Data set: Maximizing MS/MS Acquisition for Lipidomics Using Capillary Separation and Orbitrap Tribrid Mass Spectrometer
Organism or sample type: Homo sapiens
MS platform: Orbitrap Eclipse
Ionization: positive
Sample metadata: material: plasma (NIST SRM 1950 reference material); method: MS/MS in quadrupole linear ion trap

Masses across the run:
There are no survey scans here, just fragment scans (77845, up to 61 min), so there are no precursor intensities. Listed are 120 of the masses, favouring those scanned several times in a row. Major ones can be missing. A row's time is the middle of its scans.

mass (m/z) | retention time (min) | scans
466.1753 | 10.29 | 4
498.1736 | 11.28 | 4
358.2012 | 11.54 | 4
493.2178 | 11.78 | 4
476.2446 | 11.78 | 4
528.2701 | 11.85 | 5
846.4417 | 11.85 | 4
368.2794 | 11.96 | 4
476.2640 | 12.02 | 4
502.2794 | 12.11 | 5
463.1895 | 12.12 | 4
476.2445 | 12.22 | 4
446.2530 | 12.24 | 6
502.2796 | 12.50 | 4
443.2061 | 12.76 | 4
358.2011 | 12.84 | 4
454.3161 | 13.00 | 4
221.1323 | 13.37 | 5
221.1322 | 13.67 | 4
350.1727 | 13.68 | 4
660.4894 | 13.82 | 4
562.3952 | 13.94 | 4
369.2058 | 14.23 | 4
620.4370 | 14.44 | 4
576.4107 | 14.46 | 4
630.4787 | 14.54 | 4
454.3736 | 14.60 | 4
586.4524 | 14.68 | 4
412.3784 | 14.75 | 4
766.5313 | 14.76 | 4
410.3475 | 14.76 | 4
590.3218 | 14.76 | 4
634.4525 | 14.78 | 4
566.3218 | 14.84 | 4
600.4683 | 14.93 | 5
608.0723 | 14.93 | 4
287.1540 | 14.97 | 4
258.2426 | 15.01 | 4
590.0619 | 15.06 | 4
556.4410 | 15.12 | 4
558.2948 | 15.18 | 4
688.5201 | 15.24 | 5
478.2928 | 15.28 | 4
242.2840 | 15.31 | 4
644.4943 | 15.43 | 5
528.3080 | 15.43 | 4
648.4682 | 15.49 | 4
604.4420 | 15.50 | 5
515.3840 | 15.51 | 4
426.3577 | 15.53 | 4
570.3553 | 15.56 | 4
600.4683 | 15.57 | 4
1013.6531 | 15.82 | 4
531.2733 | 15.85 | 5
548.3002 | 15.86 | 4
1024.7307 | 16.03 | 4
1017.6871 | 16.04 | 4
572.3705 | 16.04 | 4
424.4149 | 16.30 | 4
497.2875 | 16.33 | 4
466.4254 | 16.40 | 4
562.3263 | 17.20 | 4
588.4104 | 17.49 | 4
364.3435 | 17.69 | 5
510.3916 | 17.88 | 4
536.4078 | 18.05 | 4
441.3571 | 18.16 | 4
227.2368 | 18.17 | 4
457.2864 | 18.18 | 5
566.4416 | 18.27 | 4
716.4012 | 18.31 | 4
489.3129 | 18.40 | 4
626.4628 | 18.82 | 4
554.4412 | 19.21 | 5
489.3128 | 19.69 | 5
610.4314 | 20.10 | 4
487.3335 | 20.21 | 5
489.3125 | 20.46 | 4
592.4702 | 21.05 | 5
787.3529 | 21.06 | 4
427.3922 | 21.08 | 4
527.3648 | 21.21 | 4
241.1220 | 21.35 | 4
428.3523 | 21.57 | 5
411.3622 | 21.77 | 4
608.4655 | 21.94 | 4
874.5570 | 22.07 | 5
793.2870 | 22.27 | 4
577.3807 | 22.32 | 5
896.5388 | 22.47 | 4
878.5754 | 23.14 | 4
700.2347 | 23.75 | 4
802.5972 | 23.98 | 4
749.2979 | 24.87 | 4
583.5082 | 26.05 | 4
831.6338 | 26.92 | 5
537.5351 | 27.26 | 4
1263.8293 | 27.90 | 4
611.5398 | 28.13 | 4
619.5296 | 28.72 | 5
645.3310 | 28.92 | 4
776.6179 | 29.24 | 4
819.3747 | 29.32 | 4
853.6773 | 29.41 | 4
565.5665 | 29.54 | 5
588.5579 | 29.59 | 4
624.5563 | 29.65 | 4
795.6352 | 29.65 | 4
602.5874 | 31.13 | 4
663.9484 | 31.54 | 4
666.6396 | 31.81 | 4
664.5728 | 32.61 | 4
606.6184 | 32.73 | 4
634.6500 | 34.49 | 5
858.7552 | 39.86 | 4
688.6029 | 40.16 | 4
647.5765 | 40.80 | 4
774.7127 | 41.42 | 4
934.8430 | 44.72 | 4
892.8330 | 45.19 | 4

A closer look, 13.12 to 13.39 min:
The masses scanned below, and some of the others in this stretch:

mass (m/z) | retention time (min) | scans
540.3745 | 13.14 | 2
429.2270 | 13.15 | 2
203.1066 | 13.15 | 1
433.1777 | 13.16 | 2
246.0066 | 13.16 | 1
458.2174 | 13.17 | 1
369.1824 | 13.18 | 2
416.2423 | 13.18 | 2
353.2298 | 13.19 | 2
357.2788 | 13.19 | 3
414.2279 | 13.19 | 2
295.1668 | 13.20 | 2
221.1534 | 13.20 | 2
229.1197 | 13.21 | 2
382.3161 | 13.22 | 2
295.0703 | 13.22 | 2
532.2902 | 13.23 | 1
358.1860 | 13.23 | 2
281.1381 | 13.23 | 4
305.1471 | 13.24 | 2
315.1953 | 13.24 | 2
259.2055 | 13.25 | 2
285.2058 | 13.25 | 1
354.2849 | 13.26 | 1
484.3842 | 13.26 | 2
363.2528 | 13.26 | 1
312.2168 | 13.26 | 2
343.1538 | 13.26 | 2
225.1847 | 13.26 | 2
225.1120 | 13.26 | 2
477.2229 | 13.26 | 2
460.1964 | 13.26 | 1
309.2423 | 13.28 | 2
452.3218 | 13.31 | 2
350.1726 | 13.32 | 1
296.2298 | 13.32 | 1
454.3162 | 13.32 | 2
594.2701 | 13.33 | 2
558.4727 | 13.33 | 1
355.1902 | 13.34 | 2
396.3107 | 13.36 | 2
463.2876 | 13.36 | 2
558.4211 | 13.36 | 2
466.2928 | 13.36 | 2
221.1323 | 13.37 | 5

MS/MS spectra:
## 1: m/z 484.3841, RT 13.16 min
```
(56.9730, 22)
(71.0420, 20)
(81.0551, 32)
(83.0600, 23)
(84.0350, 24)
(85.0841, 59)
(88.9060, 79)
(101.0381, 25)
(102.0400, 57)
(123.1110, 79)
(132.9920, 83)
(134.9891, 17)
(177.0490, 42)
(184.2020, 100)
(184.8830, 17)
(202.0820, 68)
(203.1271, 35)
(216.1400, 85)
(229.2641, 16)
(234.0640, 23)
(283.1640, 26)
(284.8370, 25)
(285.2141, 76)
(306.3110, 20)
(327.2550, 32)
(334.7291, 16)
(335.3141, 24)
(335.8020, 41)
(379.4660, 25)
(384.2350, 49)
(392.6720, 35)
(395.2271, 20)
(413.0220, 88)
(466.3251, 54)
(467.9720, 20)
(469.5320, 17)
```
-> No confident formula. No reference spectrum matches.

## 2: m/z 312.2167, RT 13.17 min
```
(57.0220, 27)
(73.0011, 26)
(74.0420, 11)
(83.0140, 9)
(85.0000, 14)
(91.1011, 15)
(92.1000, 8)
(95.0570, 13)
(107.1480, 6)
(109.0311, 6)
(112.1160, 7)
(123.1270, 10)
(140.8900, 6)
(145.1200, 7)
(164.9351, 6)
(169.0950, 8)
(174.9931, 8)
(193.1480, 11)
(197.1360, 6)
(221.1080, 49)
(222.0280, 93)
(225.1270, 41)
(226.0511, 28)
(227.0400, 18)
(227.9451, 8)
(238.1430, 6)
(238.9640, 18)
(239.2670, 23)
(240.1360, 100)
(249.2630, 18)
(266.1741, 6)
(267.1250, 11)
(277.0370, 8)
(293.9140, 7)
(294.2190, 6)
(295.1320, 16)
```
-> Tentative composition C17H30NO4+. A better scan would help confirm this. Much of the strong signal is not assigned to this ion.

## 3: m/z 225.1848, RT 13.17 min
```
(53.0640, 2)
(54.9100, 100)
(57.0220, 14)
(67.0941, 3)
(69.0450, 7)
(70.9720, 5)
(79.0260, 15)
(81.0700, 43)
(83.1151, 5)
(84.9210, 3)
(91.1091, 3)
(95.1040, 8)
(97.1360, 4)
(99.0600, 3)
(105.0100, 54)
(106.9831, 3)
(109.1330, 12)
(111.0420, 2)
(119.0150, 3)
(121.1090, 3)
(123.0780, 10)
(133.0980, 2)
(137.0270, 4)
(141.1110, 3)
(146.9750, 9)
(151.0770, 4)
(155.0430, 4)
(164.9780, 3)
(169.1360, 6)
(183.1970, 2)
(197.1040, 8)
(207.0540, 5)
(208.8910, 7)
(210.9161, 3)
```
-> No confident formula. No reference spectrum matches.

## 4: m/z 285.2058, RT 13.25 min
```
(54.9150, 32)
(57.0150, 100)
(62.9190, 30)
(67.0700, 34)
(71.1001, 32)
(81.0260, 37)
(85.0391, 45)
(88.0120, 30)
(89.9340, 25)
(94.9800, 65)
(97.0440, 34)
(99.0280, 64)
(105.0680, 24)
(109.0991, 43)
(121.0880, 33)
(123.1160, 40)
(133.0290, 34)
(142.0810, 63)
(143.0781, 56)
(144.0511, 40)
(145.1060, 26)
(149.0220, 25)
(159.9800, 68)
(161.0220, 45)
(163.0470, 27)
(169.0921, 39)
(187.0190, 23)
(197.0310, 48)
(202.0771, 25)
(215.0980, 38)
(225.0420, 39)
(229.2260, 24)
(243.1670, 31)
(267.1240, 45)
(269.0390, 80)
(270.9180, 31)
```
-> No confident formula. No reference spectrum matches.

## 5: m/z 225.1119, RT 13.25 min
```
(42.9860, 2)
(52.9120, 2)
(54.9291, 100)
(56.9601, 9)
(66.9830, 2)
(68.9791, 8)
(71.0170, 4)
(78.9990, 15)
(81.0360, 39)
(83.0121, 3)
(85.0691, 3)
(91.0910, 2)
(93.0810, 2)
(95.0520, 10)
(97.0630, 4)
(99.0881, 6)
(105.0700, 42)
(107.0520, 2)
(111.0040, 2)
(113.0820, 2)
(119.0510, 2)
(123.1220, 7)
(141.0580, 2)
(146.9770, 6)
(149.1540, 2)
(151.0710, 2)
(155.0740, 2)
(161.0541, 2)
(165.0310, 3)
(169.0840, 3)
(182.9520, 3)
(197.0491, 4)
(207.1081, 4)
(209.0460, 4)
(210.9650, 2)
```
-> Composition C12H17O4+; not identified further. A better scan would help confirm this.

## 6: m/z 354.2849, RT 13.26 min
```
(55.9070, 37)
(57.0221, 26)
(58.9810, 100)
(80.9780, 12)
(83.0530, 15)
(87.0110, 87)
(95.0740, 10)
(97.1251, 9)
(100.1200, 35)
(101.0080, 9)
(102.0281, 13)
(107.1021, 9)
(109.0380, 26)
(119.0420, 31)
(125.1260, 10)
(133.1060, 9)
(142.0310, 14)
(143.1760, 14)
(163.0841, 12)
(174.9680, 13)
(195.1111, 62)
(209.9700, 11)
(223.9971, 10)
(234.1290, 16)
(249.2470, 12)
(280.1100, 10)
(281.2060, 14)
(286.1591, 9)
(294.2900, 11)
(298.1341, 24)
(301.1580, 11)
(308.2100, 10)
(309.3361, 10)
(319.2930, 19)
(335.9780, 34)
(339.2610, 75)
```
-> Composition C17H40NO6+; not identified further. A better scan would help confirm this.

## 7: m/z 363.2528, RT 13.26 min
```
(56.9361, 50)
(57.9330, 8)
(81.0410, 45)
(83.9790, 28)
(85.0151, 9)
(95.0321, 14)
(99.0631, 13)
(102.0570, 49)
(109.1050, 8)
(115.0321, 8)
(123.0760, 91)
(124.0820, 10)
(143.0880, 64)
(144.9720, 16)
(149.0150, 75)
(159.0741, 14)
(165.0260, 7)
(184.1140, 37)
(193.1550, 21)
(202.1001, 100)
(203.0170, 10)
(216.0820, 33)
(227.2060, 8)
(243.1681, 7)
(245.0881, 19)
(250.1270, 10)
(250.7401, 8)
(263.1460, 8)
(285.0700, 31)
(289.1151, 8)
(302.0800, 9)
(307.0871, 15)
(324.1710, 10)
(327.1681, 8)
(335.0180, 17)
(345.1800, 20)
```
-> Tentative composition C22H35O4+. A better scan would help confirm this. Much of the strong signal is not assigned to this ion.

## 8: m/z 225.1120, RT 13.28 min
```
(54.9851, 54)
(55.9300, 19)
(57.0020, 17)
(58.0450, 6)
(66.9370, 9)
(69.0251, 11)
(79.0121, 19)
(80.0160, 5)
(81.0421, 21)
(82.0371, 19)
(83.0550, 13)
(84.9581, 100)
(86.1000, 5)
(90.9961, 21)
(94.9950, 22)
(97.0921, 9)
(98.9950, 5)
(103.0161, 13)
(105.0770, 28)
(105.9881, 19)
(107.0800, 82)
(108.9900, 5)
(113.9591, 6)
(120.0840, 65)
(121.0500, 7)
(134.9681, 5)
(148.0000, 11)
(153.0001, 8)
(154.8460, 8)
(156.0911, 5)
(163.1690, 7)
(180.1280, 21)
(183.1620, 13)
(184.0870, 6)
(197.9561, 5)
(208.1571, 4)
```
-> Composition C12H17O4+; not identified further. A better scan would help confirm this. Much of the strong signal is not assigned to this ion.

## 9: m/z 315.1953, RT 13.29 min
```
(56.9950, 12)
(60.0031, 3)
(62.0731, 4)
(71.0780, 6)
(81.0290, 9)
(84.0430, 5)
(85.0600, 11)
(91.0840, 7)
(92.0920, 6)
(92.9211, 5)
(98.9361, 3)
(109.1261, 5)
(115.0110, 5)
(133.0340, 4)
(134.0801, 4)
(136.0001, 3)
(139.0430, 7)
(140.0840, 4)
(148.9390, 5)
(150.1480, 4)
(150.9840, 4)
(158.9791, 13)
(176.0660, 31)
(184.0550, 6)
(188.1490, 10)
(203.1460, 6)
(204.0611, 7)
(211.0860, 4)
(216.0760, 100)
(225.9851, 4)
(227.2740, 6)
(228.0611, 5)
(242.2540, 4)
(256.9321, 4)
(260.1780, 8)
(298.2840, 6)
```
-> Tentative composition C20H27O3+.

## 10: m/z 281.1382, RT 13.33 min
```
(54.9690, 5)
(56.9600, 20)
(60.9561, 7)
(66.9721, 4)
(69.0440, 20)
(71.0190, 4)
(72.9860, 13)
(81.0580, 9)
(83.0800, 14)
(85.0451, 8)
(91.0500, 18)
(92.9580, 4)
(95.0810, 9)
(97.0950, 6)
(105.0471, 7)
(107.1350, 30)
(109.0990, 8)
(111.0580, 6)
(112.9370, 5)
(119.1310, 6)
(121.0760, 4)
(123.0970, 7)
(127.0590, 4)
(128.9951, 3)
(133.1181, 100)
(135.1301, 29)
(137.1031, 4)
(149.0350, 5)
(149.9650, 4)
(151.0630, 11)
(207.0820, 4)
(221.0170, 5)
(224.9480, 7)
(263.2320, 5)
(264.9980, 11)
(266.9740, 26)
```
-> Composition C15H21O5+; not identified further. A better scan would help confirm this. Much of the strong signal is not assigned to this ion.

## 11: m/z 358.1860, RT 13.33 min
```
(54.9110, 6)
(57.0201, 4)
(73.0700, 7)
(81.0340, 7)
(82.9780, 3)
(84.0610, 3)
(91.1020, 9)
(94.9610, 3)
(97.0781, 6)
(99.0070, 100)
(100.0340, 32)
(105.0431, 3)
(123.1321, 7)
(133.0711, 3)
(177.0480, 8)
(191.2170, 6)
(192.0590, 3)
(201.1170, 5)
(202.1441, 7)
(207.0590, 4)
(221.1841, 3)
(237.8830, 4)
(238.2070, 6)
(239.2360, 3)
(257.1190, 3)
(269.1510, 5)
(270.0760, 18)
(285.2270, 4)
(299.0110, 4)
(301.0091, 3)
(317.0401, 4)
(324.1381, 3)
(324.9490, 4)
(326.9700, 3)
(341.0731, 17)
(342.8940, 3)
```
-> Tentative composition C17H28NO7+. Confidence 0.81.

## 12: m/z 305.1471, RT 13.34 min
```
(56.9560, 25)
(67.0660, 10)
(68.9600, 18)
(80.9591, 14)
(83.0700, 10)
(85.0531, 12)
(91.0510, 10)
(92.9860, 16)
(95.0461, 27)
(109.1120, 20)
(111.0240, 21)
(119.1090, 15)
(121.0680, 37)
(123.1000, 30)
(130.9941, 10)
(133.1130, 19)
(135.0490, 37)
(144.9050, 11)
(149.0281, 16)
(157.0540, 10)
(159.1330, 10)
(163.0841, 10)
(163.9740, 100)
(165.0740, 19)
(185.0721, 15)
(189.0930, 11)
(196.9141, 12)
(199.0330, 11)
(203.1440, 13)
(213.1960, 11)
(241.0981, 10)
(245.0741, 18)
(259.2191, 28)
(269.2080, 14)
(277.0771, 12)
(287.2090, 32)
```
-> Tentative composition C14H22N2NaO4+. Another ion of the same compound would help confirm this.

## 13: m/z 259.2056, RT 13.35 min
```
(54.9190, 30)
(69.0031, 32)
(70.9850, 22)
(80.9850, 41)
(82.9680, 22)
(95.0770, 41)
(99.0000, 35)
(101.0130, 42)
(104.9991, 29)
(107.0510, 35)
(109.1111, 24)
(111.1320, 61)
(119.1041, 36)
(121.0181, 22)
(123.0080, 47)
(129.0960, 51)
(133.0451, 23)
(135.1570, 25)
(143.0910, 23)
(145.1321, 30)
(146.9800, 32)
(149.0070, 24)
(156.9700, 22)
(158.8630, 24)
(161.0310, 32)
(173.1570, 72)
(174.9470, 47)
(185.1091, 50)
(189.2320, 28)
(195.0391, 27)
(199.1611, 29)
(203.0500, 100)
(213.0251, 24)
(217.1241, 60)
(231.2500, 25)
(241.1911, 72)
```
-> Tentative composition C18H27O+. Much of the strong signal is not assigned to this ion.

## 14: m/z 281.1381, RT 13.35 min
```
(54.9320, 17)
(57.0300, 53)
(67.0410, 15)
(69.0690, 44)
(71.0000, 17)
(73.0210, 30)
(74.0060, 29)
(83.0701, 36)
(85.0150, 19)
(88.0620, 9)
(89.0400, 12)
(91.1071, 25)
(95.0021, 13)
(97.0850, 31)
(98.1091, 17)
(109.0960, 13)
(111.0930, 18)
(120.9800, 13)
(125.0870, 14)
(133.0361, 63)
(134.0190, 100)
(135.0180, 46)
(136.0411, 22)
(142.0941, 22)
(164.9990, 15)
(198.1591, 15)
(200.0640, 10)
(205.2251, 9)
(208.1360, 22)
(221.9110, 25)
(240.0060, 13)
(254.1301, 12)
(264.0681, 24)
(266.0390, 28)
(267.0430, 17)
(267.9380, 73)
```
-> Composition C15H21O5+; not identified further. A better scan would help confirm this. Much of the strong signal is not assigned to this ion.

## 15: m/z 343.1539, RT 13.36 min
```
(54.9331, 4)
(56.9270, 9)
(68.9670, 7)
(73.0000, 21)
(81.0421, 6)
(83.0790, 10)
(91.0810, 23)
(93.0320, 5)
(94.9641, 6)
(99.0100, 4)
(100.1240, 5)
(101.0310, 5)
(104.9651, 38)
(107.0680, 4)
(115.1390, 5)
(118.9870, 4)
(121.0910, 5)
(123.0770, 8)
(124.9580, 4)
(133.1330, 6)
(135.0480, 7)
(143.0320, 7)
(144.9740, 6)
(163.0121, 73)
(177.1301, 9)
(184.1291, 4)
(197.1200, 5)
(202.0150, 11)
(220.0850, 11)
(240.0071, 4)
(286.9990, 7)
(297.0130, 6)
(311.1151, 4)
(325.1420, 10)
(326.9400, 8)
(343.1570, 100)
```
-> Neutral losses: H2O to 325.1420. No confident formula. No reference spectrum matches.

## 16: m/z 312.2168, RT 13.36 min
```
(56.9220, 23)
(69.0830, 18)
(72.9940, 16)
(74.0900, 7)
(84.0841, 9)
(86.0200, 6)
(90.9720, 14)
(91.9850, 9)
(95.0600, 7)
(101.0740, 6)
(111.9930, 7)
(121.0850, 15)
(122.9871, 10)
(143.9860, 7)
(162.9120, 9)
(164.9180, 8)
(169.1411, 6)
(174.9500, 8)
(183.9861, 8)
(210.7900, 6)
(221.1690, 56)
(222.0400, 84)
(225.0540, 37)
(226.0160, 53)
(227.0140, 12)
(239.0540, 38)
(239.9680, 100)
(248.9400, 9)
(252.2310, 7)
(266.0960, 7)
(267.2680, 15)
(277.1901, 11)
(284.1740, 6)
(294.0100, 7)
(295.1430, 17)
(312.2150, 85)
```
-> Tentative composition C17H30NO4+. A better scan would help confirm this. Much of the strong signal is not assigned to this ion.

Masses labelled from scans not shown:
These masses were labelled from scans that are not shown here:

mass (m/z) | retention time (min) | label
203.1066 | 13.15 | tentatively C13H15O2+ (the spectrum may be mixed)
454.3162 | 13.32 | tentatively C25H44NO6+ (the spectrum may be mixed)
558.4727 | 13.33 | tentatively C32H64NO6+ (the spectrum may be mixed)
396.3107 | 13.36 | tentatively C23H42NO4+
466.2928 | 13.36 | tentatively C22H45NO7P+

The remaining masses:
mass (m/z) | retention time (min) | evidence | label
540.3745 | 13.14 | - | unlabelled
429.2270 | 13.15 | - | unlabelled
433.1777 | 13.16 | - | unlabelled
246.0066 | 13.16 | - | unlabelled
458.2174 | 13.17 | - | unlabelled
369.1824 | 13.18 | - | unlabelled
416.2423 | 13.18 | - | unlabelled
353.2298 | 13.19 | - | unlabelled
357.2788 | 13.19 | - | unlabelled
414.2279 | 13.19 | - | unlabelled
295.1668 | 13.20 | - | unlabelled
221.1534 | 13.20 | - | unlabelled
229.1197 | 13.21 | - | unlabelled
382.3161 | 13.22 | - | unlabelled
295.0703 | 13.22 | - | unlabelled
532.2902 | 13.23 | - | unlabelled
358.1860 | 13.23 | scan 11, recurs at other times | tentatively C17H28NO7+ (perhaps background, or a peak's tail)
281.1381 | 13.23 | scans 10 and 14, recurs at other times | probably C15H21O5+ (the spectrum may be mixed) (perhaps background, or a peak's tail)
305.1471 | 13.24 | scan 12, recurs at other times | tentatively C14H22N2NaO4+ (perhaps background, or a peak's tail)
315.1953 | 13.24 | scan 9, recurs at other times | tentatively C20H27O3+ (perhaps background, or a peak's tail)
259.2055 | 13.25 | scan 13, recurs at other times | tentatively C18H27O+ (the spectrum may be mixed) (perhaps background, or a peak's tail)
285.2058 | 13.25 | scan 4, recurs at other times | unlabelled (perhaps background, or a peak's tail)
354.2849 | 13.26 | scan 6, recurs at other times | probably C17H40NO6+ (perhaps background, or a peak's tail)
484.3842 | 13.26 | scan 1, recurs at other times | unlabelled (perhaps background, or a peak's tail)
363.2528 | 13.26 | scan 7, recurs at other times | tentatively C22H35O4+ (the spectrum may be mixed) (perhaps background, or a peak's tail)
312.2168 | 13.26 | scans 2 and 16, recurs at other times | tentatively C17H30NO4+ (the spectrum may be mixed) (perhaps background, or a peak's tail)
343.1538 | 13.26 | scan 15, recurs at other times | unlabelled (perhaps background, or a peak's tail)
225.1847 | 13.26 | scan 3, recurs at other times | unlabelled (perhaps background, or a peak's tail)
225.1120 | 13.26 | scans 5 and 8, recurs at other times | probably C12H17O4+ (perhaps background, or a peak's tail)
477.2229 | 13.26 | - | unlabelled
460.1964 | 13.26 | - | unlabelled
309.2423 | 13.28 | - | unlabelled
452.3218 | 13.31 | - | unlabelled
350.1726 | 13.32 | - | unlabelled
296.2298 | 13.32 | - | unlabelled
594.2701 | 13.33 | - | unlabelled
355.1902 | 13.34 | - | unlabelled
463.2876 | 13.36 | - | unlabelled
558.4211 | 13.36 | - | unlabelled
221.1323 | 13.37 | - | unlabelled